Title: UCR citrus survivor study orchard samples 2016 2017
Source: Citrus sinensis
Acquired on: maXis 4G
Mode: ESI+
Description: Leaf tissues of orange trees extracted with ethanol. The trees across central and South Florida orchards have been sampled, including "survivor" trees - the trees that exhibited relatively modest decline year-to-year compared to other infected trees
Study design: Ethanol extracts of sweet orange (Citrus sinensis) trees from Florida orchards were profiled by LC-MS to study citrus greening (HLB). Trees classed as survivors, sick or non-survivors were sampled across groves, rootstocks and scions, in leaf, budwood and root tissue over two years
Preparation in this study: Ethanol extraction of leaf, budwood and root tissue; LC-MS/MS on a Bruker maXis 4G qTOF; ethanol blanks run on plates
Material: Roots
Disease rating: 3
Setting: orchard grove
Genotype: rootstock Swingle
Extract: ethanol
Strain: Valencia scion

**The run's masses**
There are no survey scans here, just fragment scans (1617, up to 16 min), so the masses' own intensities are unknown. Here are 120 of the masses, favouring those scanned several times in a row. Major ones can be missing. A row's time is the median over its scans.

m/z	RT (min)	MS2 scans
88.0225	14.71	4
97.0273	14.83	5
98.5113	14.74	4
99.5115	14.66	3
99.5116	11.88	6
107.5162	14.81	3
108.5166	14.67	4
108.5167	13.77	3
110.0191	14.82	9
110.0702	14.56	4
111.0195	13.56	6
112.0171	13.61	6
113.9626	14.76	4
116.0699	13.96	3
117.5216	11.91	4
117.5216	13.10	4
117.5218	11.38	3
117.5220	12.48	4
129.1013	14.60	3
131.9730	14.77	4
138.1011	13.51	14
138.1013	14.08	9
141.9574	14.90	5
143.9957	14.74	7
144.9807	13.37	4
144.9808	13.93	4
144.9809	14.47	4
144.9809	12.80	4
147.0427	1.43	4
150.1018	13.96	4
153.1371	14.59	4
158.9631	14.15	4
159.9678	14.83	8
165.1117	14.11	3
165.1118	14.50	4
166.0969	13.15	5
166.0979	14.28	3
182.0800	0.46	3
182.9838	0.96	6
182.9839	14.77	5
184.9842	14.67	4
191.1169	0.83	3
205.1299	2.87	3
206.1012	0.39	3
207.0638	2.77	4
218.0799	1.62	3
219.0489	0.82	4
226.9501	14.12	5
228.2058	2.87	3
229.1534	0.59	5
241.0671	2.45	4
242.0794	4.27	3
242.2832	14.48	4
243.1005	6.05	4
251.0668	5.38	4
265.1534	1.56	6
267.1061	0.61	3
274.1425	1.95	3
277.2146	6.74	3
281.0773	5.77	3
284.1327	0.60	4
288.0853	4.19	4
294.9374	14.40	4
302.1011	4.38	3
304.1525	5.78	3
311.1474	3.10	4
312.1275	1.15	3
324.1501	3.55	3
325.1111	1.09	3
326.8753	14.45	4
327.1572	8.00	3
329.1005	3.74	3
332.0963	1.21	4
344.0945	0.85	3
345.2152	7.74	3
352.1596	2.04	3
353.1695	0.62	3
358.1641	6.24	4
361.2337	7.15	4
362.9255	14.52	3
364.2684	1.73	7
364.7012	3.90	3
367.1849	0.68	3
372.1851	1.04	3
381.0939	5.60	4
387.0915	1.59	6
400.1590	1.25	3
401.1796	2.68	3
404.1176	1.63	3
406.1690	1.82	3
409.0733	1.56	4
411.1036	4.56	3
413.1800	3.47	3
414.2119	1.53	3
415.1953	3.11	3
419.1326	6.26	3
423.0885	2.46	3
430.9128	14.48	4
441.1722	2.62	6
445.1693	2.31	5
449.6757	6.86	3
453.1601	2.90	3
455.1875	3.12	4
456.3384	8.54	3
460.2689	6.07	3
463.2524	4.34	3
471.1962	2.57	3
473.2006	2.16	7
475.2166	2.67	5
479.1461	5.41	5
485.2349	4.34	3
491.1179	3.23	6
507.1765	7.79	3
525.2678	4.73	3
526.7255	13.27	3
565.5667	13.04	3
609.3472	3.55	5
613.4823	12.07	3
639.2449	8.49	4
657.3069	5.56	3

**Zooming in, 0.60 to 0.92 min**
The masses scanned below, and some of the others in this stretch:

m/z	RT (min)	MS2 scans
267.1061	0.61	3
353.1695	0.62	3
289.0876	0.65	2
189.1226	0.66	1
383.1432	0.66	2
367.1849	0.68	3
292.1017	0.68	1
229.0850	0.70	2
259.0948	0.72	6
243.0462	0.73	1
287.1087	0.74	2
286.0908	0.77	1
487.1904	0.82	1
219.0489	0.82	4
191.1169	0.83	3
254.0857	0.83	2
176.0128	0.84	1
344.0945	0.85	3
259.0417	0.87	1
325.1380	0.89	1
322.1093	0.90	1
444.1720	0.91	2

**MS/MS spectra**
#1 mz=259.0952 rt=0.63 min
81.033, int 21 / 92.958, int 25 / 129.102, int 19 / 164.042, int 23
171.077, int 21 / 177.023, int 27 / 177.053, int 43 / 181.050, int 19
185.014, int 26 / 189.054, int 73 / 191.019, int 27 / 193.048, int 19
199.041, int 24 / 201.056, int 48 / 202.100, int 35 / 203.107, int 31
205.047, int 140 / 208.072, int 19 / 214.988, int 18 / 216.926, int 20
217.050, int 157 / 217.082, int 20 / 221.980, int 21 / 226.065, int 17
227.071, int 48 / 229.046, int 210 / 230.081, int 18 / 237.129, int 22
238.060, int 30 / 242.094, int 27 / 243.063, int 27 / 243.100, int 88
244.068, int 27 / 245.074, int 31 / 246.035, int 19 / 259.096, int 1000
Ion C15H15O4+, likely [M+H]+ of C15H14O4; structure open.
Peaks: m/z 81.033 C5H5O+ (loss of C10H10O3); m/z 177.053 C10H9O3+ (loss of C5H6O); m/z 189.054 C11H9O3+ (loss of C4H6O); m/z 193.048 C10H9O4+ (loss of C5H6); m/z 205.047 C11H9O4+ (loss of C4H6); m/z 217.050 C12H9O4+ (loss of C3H6); m/z 217.082 C13H13O3+ (loss of C2H2O); m/z 229.046 C13H9O4+ (loss of C2H6); m/z 243.063 C14H11O4+ (loss of CH4); m/z 259.096 precursor
Chance of each structure for C15H14O4 [M+H]+: Ptaeroxylin, CC1=CCc2c(cc3oc(C)cc(=O)c3c2O)OC1: 0.06; CC1=CCc2c(cc(O)c3c(=O)cc(C)oc23)OC1: 0.04; something else: 0.90

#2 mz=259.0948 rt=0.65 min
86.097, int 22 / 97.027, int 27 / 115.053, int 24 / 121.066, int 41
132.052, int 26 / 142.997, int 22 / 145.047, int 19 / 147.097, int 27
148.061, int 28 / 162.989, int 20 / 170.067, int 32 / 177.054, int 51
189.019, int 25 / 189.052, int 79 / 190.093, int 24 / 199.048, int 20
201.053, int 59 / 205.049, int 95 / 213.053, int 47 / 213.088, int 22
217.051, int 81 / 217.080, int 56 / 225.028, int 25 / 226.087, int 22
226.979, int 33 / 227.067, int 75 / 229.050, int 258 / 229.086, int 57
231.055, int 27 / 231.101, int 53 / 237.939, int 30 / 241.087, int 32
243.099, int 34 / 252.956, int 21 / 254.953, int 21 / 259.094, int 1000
The ion is C15H15O4+.

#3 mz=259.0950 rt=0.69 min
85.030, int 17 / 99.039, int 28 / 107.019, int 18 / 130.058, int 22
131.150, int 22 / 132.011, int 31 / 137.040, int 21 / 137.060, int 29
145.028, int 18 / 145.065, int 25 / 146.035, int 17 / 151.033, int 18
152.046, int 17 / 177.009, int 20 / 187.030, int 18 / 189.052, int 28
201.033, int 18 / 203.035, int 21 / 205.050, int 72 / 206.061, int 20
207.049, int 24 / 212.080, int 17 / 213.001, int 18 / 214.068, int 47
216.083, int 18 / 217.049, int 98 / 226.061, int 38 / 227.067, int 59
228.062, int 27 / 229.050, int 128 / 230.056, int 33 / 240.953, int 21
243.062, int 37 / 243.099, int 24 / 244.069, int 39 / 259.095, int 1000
The ion is C15H15O4+.

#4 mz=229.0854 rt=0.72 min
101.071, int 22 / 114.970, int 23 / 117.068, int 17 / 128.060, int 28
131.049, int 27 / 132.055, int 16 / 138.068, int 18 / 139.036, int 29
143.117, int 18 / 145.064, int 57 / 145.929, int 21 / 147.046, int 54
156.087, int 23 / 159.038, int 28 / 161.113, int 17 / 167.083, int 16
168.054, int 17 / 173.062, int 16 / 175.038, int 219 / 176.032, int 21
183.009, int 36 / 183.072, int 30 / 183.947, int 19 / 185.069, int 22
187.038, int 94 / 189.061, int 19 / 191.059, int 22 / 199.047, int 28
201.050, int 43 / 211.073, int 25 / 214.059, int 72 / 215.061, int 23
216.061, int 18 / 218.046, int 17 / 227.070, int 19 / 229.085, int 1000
The ion is C14H13O3+.

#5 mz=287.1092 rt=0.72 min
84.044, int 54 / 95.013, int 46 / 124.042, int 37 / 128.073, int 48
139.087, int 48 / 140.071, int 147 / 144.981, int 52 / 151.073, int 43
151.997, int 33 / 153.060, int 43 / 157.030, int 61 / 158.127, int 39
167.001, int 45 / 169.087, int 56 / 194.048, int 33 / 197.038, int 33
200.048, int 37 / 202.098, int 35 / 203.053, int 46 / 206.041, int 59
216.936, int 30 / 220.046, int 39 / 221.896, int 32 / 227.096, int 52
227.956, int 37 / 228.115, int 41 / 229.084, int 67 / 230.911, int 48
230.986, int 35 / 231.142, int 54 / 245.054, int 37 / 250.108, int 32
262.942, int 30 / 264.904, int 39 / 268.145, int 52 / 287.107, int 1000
By mass alone: 140.071 C7H10NO2+, 139.087 C7H11N2O+, 95.013 C5H3O2+, 84.044 C4H6NO+. Often a marker: 84.044 (glutamate or glutamine fragment); isomers are possible.

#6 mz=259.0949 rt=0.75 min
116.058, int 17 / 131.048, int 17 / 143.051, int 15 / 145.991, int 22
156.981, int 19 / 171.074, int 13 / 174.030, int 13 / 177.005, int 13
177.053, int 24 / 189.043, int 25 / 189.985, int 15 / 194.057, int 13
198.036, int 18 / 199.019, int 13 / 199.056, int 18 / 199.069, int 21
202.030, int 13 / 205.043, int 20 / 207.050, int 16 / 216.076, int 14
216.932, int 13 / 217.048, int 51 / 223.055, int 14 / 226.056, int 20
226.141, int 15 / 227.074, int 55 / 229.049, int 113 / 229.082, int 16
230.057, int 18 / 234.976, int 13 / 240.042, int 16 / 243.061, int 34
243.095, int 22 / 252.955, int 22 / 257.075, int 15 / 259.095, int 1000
Ion C15H15O4+, likely [M+H]+ of C15H14O4; structure open.

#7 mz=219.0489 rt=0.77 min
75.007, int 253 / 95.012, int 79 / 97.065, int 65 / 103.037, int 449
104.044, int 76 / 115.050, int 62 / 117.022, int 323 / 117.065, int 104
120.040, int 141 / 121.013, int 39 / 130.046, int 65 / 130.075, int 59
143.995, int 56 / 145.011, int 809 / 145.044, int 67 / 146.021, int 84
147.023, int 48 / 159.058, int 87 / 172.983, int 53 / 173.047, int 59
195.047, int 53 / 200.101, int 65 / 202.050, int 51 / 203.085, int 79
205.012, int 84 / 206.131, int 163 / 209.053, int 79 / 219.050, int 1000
Best ion formula, uncertain: C8H11O7+. This spectrum alone may not be enough to confirm it.
Peaks: m/z 75.007 C2H3O3+ (loss of C6H8O4); m/z 95.012 C5H3O2+ (loss of C3H8O5); m/z 97.065 C6H9O+ (loss of C2H2O6); m/z 103.037 C4H7O3+ (loss of C4H4O4); m/z 121.013 C3H5O5+ (loss of C5H6O2); m/z 145.011 C5H5O5+ (loss of C3H6O2); m/z 219.050 precursor

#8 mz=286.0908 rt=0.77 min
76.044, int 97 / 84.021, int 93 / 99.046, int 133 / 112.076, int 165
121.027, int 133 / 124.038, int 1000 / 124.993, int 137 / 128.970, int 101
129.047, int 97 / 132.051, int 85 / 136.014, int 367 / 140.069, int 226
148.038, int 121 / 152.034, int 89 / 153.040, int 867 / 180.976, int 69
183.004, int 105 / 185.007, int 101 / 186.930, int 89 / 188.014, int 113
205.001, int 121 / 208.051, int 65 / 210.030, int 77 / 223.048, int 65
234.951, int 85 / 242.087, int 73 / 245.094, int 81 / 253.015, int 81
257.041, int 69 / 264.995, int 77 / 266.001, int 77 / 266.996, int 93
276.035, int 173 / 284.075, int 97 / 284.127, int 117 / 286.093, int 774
Mass differences fit C6H10O5 to 124.038. Tentative formulas, best first: C12H16NO7+, score 0.76. If C12H16NO7+: peaks explained: 185.007 C7H5O6+, 153.040 C4H9O6+, 152.034 C7H6NO3+, 148.038 C8H6NO2+, 140.069 C7H10NO2+, 124.038 C6H6NO2+, 121.027 C7H5O2+, 112.076 C6H10NO+.

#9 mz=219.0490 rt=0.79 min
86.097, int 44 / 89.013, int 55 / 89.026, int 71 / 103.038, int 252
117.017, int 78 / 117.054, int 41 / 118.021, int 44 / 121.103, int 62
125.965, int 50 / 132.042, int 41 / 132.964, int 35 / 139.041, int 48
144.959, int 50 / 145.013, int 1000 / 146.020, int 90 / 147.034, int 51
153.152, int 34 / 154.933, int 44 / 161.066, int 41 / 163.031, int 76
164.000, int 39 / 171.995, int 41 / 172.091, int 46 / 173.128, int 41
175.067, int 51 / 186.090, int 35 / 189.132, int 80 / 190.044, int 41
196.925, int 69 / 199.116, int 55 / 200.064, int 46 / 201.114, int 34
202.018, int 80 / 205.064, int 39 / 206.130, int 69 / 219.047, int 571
Best ion formula, uncertain: C8H11O7+. This spectrum alone may not be enough to confirm it.
Peaks: m/z 103.038 C4H7O3+ (loss of C4H4O4); m/z 117.017 C4H5O4+ (loss of C4H6O3); m/z 117.054 C5H9O3+ (loss of C3H2O4); m/z 145.013 C5H5O5+ (loss of C3H6O2); m/z 219.047 precursor

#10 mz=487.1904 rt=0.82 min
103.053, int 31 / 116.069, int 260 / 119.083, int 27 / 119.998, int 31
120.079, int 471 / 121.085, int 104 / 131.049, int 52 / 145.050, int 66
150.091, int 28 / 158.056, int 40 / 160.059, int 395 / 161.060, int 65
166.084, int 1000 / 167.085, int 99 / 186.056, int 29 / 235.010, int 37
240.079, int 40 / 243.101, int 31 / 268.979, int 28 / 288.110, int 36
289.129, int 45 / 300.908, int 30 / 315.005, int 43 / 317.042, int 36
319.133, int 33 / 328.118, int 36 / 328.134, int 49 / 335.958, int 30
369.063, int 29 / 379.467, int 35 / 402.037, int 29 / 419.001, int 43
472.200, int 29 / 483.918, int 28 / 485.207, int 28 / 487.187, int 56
By mass alone: 116.069 C5H10NO2+. Tentative formulas, best first: C21H31N2O11+, score 0.11.

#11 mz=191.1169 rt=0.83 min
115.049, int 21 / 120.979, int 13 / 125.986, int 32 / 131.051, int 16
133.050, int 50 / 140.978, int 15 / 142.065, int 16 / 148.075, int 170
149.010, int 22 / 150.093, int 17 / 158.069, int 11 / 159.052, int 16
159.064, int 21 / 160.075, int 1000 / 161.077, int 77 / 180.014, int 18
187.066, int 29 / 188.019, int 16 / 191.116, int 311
Ion C11H15N2O+, likely [M+H]+ of C11H14N2O; structure open. Class: Indoles and derivatives. A better scan would help confirm this.
Peaks: m/z 148.075 C9H10NO+ (loss of C2H5N); m/z 160.075 C10H10NO+ (loss of CH5N); m/z 191.116 precursor
Chance of each structure for C11H14N2O [M+H]+: N-Methylserotonin, CNCCc1c[nH]c2ccc(O)cc12: 0.22; Norpsilocin, CNCCc1c[nH]c2cccc(O)c12: 0.06; alline, CN1CCC2(O)c3ccccc3NC12: 0.04; something else: 0.68

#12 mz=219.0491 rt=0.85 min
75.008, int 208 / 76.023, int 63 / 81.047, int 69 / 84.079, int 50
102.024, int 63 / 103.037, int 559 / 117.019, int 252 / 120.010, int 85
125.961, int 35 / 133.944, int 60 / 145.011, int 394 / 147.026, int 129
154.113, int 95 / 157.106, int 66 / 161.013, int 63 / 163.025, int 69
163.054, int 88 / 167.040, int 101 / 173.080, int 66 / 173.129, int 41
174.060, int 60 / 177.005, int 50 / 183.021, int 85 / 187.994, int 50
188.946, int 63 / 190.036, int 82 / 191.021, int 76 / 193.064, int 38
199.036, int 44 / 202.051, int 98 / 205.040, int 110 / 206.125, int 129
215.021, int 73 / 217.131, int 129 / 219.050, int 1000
Best ion formula, uncertain: C8H11O7+. This spectrum alone may not be enough to confirm it.

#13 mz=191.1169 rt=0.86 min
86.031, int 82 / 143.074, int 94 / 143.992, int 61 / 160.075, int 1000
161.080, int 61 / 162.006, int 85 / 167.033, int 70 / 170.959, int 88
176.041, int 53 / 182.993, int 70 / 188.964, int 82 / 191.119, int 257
Ion C11H15N2O+, likely [M+H]+ of C11H14N2O; structure open.
Peaks: m/z 160.075 C10H10NO+ (loss of CH5N)
Chance of each structure for C11H14N2O [M+H]+: N-Methylserotonin, CNCCc1c[nH]c2ccc(O)cc12: 0.32; Norpsilocin, CNCCc1c[nH]c2cccc(O)c12: 0.04; 1-(5-methoxy-1H-indol-3-yl)-N-methylmethanamine, CNCc1c[nH]c2ccc(OC)cc12: 0.03; something else: 0.61

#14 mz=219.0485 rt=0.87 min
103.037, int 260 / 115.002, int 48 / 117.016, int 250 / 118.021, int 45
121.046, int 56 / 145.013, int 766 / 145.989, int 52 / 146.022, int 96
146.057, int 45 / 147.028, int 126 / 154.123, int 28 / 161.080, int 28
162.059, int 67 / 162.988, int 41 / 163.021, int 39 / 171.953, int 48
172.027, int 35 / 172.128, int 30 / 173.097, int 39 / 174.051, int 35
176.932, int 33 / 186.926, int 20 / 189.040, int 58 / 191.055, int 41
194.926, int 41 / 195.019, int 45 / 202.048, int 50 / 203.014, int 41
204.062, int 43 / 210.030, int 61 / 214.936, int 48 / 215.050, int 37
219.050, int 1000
By mass alone: 115.002 C4H3O4+, 103.037 C4H7O3+.

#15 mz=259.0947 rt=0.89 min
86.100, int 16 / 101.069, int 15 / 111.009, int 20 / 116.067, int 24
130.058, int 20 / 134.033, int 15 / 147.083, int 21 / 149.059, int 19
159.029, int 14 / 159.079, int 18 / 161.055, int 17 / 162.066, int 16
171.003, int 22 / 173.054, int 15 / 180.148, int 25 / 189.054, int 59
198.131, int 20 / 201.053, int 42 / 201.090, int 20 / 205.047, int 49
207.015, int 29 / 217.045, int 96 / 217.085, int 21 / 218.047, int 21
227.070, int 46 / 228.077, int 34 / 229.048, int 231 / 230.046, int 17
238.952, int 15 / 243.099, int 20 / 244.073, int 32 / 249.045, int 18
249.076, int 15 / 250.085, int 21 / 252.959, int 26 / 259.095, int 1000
Best ion formula, uncertain: C15H15O4+.
Peaks: m/z 149.059 C9H9O2+ (loss of C6H6O2); m/z 159.079 C11H11O+ (loss of C4H4O3); m/z 189.054 C11H9O3+ (loss of C4H6O); m/z 201.053 C12H9O3+ (loss of C3H6O); m/z 201.090 C13H13O2+ (loss of C2H2O2); m/z 205.047 C11H9O4+ (loss of C4H6); m/z 217.085 C13H13O3+ (loss of C2H2O); m/z 227.070 C14H11O3+ (loss of CH4O); m/z 229.048 C13H9O4+ (loss of C2H6); m/z 259.095 precursor
Chance of each structure for C15H14O4 [M+H]+: 5-Methoxyseselin, COc1cc2c(c3oc(=O)ccc13)C=CC(C)(C)O2: 0.15; 4-methoxy-8,8-dimethylpyrano[2,3-f]chromen-2-one, COc1cc(=O)oc2c3c(ccc12)OC(C)(C)C=C3: 0.04; Alloxanthoxyletin, COc1cc2oc(=O)ccc2c2c1C=CC(C)(C)O2: 0.03; something else: 0.78

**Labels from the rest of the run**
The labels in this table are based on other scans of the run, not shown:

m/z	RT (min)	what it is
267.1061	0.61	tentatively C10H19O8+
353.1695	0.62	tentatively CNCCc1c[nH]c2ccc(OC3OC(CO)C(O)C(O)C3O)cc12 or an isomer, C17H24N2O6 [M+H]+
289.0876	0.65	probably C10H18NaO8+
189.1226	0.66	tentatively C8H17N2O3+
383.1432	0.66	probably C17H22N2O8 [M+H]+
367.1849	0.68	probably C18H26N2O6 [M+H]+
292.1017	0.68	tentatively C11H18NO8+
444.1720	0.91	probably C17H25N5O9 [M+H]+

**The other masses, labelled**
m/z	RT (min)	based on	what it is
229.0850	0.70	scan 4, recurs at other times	probably C14H13O3+ (perhaps background, or a peak's tail)
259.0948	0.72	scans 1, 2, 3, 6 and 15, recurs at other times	probably C15H14O4 [M+H]+ (perhaps background, or a peak's tail)
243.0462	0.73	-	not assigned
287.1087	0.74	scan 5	not assigned
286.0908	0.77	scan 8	not assigned
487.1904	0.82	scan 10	not assigned
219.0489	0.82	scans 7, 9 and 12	tentatively C8H11O7+
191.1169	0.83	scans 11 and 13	probably C11H14N2O [M+H]+
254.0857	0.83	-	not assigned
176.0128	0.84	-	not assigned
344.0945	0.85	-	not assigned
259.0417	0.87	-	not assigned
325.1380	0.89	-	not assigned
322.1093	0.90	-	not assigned